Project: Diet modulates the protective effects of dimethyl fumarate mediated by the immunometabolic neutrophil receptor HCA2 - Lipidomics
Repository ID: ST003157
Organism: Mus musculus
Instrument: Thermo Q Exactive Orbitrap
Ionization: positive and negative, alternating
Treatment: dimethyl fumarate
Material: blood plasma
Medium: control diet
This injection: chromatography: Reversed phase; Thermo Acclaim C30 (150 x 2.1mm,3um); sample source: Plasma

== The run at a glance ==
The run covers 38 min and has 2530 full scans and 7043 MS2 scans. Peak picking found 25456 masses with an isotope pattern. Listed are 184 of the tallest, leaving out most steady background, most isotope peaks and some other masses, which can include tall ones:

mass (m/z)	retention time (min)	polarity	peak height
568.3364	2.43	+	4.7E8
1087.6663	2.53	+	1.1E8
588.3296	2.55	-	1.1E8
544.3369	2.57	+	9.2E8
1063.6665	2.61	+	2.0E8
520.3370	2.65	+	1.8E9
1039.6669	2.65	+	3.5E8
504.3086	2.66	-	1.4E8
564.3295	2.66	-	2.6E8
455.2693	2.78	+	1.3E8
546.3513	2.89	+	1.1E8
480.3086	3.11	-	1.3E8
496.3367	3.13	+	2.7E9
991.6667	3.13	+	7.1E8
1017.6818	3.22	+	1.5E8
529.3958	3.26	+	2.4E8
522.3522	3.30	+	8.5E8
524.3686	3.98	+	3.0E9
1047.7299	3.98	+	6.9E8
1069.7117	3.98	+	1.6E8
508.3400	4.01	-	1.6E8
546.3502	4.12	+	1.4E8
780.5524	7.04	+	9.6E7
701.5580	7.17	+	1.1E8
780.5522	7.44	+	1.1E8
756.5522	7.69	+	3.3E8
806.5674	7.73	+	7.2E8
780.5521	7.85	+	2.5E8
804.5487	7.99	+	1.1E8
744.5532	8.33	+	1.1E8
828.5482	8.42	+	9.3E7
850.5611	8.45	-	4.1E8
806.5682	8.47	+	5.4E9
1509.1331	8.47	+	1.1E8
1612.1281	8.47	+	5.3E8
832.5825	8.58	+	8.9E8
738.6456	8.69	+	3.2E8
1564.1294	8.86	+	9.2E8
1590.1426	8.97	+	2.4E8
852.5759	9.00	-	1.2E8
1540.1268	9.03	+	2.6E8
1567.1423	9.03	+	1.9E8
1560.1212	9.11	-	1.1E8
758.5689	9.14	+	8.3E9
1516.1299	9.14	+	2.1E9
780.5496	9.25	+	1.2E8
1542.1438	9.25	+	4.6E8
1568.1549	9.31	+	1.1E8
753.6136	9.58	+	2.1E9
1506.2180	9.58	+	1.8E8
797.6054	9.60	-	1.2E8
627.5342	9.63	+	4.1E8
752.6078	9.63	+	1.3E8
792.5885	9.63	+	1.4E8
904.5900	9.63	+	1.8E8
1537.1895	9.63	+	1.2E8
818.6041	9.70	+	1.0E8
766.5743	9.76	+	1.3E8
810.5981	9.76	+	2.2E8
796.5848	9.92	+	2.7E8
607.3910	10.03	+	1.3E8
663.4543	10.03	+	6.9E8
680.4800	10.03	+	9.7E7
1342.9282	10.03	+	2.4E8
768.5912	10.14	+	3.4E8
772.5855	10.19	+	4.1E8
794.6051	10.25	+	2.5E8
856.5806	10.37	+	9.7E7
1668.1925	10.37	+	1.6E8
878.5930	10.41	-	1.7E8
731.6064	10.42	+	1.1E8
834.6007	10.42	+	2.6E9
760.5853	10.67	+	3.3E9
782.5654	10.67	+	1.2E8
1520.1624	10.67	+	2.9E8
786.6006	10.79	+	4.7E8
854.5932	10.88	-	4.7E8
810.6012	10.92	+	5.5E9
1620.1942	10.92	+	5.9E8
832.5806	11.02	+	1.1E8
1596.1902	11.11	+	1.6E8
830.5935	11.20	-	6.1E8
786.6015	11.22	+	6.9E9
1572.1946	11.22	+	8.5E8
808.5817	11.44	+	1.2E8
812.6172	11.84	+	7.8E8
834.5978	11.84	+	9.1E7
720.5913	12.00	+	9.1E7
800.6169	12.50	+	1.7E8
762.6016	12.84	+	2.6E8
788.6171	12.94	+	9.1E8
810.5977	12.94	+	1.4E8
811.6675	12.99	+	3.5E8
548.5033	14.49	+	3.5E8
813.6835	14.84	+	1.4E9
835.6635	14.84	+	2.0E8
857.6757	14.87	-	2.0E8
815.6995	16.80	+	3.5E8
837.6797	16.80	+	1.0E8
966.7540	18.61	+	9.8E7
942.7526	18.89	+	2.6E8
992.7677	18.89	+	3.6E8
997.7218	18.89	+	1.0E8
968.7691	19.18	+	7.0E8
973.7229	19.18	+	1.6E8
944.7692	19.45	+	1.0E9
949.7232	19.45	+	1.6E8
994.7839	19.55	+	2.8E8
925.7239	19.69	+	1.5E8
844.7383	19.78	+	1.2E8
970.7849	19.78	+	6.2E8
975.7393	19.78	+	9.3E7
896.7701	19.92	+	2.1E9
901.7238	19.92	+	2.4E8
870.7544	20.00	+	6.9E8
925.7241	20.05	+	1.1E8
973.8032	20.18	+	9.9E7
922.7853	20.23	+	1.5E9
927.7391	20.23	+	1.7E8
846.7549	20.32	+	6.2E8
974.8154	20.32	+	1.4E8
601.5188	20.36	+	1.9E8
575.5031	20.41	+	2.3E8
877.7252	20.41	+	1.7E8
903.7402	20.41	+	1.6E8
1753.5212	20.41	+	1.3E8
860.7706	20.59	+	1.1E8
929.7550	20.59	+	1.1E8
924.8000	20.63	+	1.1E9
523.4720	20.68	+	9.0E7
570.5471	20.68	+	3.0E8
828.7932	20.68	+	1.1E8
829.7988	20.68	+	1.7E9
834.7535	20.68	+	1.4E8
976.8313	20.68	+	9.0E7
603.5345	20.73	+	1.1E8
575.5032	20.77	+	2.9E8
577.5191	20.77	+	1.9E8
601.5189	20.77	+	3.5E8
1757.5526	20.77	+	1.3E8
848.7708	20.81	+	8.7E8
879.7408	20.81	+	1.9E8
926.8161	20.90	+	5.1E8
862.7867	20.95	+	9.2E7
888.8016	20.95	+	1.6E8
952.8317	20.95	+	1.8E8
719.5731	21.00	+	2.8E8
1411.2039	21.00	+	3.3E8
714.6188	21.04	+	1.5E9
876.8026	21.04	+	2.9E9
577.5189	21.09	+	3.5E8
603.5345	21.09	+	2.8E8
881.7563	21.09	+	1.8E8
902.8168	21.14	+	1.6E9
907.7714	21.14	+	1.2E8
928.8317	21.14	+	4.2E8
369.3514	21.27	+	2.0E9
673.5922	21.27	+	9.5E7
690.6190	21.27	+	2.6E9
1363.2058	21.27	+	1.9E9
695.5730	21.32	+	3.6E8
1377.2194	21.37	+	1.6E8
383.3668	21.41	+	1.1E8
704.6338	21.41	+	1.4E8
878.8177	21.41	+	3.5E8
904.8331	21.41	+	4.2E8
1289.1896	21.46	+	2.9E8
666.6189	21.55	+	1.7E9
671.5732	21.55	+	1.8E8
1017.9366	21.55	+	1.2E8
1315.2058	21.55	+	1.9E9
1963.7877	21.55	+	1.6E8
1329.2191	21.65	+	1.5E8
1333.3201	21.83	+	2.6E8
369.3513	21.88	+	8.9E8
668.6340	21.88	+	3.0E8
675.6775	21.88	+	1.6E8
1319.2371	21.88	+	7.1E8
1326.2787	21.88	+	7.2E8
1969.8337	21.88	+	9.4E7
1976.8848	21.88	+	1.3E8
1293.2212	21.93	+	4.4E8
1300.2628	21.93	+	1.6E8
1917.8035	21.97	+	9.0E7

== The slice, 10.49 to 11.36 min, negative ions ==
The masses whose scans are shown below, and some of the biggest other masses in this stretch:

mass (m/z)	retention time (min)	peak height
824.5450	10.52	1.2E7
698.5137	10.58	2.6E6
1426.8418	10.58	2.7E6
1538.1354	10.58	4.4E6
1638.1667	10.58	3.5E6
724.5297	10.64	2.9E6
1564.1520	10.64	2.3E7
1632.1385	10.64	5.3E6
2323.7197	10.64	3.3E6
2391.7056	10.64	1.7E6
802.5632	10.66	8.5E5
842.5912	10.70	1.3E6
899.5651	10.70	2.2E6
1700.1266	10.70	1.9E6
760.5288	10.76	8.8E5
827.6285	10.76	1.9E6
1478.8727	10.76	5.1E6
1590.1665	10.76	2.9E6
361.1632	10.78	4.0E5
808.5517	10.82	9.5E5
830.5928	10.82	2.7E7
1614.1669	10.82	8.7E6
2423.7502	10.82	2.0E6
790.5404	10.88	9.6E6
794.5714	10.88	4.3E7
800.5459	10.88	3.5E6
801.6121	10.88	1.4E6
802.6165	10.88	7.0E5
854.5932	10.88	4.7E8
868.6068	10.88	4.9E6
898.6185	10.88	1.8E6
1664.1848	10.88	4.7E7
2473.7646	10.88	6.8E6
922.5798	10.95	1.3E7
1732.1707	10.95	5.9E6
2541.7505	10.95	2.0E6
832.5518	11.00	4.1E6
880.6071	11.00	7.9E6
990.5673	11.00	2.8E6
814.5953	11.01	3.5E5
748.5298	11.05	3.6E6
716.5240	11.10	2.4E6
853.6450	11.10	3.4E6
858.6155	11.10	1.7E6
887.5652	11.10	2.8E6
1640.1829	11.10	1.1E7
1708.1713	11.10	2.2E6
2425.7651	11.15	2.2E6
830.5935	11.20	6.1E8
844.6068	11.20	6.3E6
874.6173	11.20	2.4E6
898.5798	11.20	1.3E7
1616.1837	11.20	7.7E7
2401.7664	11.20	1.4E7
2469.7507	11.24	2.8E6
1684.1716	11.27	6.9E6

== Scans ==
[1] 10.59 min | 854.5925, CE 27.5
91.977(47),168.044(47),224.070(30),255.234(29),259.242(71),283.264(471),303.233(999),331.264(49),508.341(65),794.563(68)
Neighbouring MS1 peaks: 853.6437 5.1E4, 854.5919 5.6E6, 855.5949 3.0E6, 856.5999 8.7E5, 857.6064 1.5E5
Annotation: The ion is C47H85NO10P-. Class: Glycerophospholipids.
Fragment ions:
- m/z 168.044 C4H11NO4P-
- m/z 259.242 C19H31-
- m/z 283.264 C18H35O2-
- m/z 303.233 C20H31O2-
- m/z 331.264 C22H35O2-
- m/z 508.341 C25H51NO7P-

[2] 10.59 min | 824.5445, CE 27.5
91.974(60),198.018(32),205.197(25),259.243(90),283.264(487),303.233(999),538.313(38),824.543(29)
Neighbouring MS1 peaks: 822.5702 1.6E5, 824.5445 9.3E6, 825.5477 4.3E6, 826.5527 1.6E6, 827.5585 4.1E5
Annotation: Likely formula C45H80NO10P ([M-H]-, ion C45H79NO10P-). Class: Glycerophospholipids.
Fragment ions:
- m/z 259.243 C19H31-
- m/z 283.264 C18H35O2-
- m/z 303.233 C20H31O2-
- m/z 824.543 precursor
Ranked candidates for C45H80NO10P [M-H]-:
- CCCCCC=CCC=CCC=CCC=CCCCC(=O)OC(COC(=O)CCCCCCCCCCCCCCCCC)COP(=O)(O)OCCNCC(=O)O 0.09
- CCCCCC=CCC=CCC=CCC=CCCCC(=O)OC(COC(=O)CCCCCCCCCCCCCCCCC)COP(=O)(O)OCCNC(=O)OC (in silico) 0.03
- not listed 0.88

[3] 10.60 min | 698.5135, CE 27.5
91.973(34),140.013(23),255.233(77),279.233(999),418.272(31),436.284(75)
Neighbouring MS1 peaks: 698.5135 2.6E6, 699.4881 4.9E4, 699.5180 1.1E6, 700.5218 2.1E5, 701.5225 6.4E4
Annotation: Likely formula C39H74NO7P ([M-H]-, ion C39H73NO7P-). Class: Glycerophospholipids.
Fragment ions:
- m/z 255.233 C16H31O2-
- m/z 279.233 C18H31O2-
- m/z 436.284 C21H43NO6P-

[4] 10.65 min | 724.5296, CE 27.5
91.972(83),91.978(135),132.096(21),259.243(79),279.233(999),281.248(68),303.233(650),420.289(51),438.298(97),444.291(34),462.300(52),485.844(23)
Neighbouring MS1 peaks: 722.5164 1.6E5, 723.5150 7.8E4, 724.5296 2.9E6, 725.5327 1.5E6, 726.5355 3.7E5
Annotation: Likely formula C41H76NO7P ([M-H]-, ion C41H75NO7P-). Class: Glycerophospholipids.
Fragment ions:
- m/z 259.243 C19H31-
- m/z 279.233 C18H31O2-
- m/z 281.248 C18H33O2-
- m/z 303.233 C20H31O2-
- m/z 420.289 C21H43NO5P-
- m/z 438.298 C21H45NO6P-
- m/z 462.300 C23H45NO6P-

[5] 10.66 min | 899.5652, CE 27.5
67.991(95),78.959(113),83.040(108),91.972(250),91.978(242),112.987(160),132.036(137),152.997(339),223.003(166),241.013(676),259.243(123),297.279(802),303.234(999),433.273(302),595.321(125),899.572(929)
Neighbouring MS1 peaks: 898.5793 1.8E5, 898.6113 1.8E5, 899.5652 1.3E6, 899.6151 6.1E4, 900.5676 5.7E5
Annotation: [M-H]- of PI 19:0_20:4, C48H85O13P (rule-based lipid annotation).
Fragment ions:
- m/z 78.959 O3P-
- m/z 152.997 C3H6O5P-
- m/z 259.243 C19H31-
- m/z 297.279 C19H37O2-
- m/z 303.234 C20H31O2-
- m/z 433.273 C22H42O6P-
- m/z 899.572 precursor

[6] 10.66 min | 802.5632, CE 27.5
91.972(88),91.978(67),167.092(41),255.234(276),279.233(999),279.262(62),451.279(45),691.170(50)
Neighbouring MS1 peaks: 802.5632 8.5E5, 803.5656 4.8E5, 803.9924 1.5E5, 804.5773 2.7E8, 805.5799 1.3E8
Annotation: A weak lead: PC 34:2, C42H80NO8P, [M+HCOO]-.
Fragment ions:
- m/z 255.234 C16H31O2-
- m/z 279.233 C18H31O2-

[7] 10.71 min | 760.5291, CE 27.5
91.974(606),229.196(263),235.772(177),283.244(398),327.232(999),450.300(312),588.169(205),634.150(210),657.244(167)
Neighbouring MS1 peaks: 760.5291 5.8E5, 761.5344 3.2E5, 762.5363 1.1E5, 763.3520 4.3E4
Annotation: Likely formula C44H76NO7P ([M-H]-, ion C44H75NO7P-). Class: Glycerophospholipids.
Fragment ions:
- m/z 229.196 C17H25-
- m/z 283.244 C21H31-

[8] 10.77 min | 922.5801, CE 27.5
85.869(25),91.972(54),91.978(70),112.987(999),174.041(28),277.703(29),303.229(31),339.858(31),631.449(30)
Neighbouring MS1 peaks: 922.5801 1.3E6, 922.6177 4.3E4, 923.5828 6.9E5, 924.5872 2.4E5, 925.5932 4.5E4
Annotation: Appears at about the same time as scan 1, and together they fit one molecule, C47H86NO10P, as [M-H]- there and [M-H+HCOONa]- here. That would make the ion C48H86NNaO12P-.
Fragment ions:
- m/z 112.987 C2H2NaO4-

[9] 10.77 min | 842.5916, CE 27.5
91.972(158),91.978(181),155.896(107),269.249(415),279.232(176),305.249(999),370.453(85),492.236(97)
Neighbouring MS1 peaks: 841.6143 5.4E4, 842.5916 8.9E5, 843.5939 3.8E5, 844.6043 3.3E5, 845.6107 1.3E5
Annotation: The ion is C46H85NO10P-. Class: Glycerophospholipids.
Fragment ions:
- m/z 269.249 C17H33O2-
- m/z 305.249 C20H33O2-
- m/z 492.236 C22H39NO9P-

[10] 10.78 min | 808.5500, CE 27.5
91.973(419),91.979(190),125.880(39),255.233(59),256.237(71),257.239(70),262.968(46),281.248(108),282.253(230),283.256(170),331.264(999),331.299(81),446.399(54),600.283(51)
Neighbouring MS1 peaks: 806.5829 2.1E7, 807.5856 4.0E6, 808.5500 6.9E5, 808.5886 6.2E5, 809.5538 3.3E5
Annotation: Tentative composition C45H79NO9P-. Another ion of the same compound would help confirm this.
Fragment ions:
- m/z 255.233 C16H31O2-
- m/z 281.248 C18H33O2-
- m/z 331.264 C22H35O2-
- m/z 331.299 C23H39O-

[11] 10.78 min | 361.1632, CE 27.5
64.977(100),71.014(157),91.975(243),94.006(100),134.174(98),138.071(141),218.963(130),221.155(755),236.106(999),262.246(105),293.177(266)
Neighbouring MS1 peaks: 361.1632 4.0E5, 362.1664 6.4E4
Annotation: Likely formula C17H26O4 ([M-H+HCOONa]-, ion C18H26NaO6-). Another ion of the same compound would help confirm this.
Fragment ions:
- m/z 71.014 C3H3O2-
- m/z 221.155 C14H21O2-
- m/z 236.106 C13H16O4-•

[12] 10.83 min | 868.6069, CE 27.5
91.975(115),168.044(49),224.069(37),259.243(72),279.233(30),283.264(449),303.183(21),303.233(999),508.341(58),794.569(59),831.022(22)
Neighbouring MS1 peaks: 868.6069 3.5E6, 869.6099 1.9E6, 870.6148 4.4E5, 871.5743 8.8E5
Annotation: PC 18:0_20:4, C46H84NO8P, [M+CH3COO]-; phosphatidylcholine by its class-specific fragments.
Fragment ions:
- m/z 168.044 C4H11NO4P-
- m/z 259.243 C19H31-
- m/z 283.264 C18H35O2-
- m/z 303.233 C20H31O2-
- m/z 508.341 C25H51NO7P-
- m/z 794.569 C45H81NO8P-

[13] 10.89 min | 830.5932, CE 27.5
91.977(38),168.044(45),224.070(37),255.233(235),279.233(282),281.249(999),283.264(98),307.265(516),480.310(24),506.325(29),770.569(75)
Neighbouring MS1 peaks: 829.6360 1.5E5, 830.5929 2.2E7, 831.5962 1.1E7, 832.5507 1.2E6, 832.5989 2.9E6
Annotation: [M+HCOO]- of PC 18:1_18:1, C44H84NO8P (rule-based lipid annotation). Double-bond positions are not determined.
Fragment ions:
- m/z 168.044 C4H11NO4P-
- m/z 255.233 C16H31O2-
- m/z 279.233 C18H31O2-
- m/z 281.249 C18H33O2-
- m/z 283.264 C18H35O2-
- m/z 307.265 C20H35O2-
- m/z 770.569 C43H81NO8P-

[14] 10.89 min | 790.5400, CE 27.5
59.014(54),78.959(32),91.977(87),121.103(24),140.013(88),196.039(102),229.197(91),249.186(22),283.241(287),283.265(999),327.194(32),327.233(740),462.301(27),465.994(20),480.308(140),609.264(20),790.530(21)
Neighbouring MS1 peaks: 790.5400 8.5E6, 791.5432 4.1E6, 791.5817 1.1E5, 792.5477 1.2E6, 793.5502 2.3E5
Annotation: Level 3: PE 18:0_22:6 | C45H78NO8P | [M-H]-. Double-bond positions are not determined.
Fragment ions:
- m/z 59.014 C2H3O2-
- m/z 196.039 C5H11NO5P-
- m/z 229.197 C17H25-
- m/z 283.265 C18H35O2-
- m/z 480.308 C23H47NO7P-

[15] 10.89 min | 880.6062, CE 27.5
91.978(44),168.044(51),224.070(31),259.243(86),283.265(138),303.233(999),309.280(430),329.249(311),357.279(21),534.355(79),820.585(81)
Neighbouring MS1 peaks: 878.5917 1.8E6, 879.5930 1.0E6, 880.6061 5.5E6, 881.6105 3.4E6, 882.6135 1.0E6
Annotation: The fragments point to phosphatidylcholine: PC 20:1_20:4, C48H86NO8P, [M+HCOO]-. Chain lengths come from the fragments; sn-positions and double-bond positions are open.
Fragment ions:
- m/z 168.044 C4H11NO4P-
- m/z 259.243 C19H31-
- m/z 283.265 C18H35O2-
- m/z 303.233 C20H31O2-
- m/z 309.280 C20H37O2-
- m/z 329.249 C22H33O2-
- m/z 534.355 C27H53NO7P-
- m/z 820.585 C47H83NO8P-

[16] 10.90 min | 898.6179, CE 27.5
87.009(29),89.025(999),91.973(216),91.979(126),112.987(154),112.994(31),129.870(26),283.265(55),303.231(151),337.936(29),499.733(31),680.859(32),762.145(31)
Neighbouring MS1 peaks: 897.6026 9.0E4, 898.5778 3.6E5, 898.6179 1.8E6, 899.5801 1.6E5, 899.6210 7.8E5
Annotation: Tentative composition C49H89NO11P-. Another ion of the same compound would help confirm this.
Fragment ions:
- m/z 89.025 C3H5O3-
- m/z 112.987 C4HO4-
- m/z 283.265 C18H35O2-

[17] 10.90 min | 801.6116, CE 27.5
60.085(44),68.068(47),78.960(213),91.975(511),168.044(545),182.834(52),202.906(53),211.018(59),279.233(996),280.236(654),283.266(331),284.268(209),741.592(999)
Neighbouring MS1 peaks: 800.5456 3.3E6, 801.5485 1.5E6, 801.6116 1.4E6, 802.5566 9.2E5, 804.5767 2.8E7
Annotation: Likely formula C43H85N2O6P ([M+HCOO]-, ion C44H86N2O8P-). Class: Sphingolipids.
Fragment ions:
- m/z 78.960 O3P-
- m/z 168.044 C4H11NO4P-
- m/z 211.018 C9H8O4P-
- m/z 279.233 C18H31O2-
- m/z 283.266 C18H35O2-
- m/z 741.592 C42H82N2O6P-

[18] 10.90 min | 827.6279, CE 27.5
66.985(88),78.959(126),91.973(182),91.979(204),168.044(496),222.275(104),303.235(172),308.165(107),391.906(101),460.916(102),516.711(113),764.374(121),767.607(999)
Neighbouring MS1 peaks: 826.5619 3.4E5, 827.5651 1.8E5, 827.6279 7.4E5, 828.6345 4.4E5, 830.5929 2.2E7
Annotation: Lipid: SM 40:3;O2 (C45H87N2O6P, [M+HCOO]-).
Fragment ions:
- m/z 78.959 O3P-
- m/z 168.044 C4H11NO4P-
- m/z 303.235 C20H31O2-
- m/z 767.607 C44H84N2O6P-

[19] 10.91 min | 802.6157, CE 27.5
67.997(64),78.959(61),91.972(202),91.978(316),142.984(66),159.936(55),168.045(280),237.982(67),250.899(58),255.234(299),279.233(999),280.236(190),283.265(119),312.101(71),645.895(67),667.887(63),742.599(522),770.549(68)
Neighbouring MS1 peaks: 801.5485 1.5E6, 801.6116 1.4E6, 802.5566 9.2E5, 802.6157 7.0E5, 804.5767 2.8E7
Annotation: Lipid SM 38:2;O2 (C43H85N2O6P, [M+HCOO]-); chains and positions are not fixed. The selected precursor is its M+1 isotope peak. The spectrum may be mixed.

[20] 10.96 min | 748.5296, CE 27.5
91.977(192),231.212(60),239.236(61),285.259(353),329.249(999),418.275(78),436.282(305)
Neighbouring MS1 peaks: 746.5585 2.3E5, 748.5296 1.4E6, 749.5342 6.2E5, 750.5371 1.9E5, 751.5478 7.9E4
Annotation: Likely formula C43H76NO7P ([M-H]-, ion C43H75NO7P-). Class: Glycerophospholipids.
Fragment ions:
- m/z 231.212 C17H27-
- m/z 285.259 C21H33-
- m/z 329.249 C22H33O2-
- m/z 418.275 C21H41NO5P-
- m/z 436.282 C21H43NO6P-

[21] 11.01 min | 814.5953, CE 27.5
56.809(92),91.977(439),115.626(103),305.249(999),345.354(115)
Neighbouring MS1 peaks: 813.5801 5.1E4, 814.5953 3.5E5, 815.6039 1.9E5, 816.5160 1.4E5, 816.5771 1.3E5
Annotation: A weak lead: PC O-36:3, C44H84NO7P, [M+HCOO]-.
Fragment ions:
- m/z 305.249 C20H33O2-
- m/z 345.354 C25H45-

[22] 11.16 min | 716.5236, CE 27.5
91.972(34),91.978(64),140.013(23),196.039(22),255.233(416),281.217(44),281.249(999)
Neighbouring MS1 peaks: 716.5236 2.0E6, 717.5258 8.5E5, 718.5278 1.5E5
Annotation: PE 16:0_18:1, C39H76NO8P, [M-H]-; phosphatidylethanolamine by its class-specific fragments.
Fragment ions:
- m/z 255.233 C16H31O2-
- m/z 281.249 C18H33O2-

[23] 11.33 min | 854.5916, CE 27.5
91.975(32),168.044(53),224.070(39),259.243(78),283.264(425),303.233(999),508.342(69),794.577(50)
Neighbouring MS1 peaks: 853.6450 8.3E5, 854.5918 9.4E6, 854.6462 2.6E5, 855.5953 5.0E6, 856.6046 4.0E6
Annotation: This mass peaks at the same time as that of scan 12, and together they fit one molecule, C46H84NO8P, as [M+CH3COO]- there and [M+HCOO]- here. The fragments point to phosphatidylcholine: PC 18:0_20:4, C46H84NO8P, [M+HCOO]-.
Fragment ions:
- m/z 168.044 C4H11NO4P-
- m/z 259.243 C19H31-
- m/z 283.264 C18H35O2-
- m/z 303.233 C20H31O2-
- m/z 508.342 C25H51NO7P-
- m/z 794.577 C45H81NO8P-

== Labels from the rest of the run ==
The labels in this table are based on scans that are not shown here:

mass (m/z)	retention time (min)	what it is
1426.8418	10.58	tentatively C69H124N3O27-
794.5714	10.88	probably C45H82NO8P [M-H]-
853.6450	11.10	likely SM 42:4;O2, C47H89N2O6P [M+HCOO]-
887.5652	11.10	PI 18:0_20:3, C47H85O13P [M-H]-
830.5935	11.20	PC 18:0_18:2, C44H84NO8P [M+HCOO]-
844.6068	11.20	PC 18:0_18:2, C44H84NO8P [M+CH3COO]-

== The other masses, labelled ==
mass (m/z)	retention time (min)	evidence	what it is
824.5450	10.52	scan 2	probably C45H80NO10P [M-H]-
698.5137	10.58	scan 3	probably C39H74NO7P [M-H]-
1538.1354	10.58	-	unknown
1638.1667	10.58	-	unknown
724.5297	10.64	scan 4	probably C41H76NO7P [M-H]-
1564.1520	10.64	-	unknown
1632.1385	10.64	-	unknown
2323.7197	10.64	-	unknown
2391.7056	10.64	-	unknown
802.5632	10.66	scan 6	tentatively PC 34:2, C42H80NO8P [M+HCOO]-
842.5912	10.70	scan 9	C46H85NO10P-
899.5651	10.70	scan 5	PI 19:0_20:4, C48H85O13P [M-H]-
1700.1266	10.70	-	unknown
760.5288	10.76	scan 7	probably C44H76NO7P [M-H]-
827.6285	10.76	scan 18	SM 40:3;O2, C45H87N2O6P [M+HCOO]-
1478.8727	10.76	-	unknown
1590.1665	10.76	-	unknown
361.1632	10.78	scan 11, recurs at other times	probably C17H26O4 [M-H+HCOONa]- (perhaps background, or a peak's tail)
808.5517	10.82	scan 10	tentatively C45H79NO9P-
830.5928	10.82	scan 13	PC 18:1_18:1, C44H84NO8P [M+HCOO]-
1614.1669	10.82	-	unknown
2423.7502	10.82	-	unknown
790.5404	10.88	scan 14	PE 18:0_22:6, C45H78NO8P [M-H]-
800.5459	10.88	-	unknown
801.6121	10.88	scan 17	probably C43H85N2O6P [M+HCOO]-
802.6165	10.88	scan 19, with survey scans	probably an isotope peak of 801.6121
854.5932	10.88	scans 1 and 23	PC 18:0_20:4, C46H84NO8P [M+HCOO]-
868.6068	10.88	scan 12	PC 18:0_20:4, C46H84NO8P [M+CH3COO]-
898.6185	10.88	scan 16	tentatively C49H89NO11P-
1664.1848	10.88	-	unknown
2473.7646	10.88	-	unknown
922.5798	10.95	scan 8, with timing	probably [M+HCOO+HCOONa]- of the molecule that gives 854.5932 (PC 18:0_20:4)
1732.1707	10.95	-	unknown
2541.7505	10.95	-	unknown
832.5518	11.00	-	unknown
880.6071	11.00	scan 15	PC 20:1_20:4, C48H86NO8P [M+HCOO]-
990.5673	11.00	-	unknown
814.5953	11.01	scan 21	tentatively PC O-36:3, C44H84NO7P [M+HCOO]-
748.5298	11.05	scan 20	probably C43H76NO7P [M-H]-
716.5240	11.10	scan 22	PE 16:0_18:1, C39H76NO8P [M-H]-
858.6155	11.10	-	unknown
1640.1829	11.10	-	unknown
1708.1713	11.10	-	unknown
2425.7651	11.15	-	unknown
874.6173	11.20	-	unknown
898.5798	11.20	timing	probably [M+HCOO+HCOONa]- of the molecule that gives 830.5935 (PC 18:0_18:2)
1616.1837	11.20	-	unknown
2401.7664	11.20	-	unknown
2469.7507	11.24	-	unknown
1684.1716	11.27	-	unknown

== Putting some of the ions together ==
- At 10.88 min, 2 masses probably come from one molecule, PC 18:0_20:4 (C46H84NO8P): 854.5932 [M+HCOO]- and 922.5798 [M+HCOO+HCOONa]-.
- At 11.20 min, 2 masses probably come from one molecule, PC 18:0_18:2 (C44H84NO8P): 830.5935 [M+HCOO]- and 898.5798 [M+HCOO+HCOONa]-.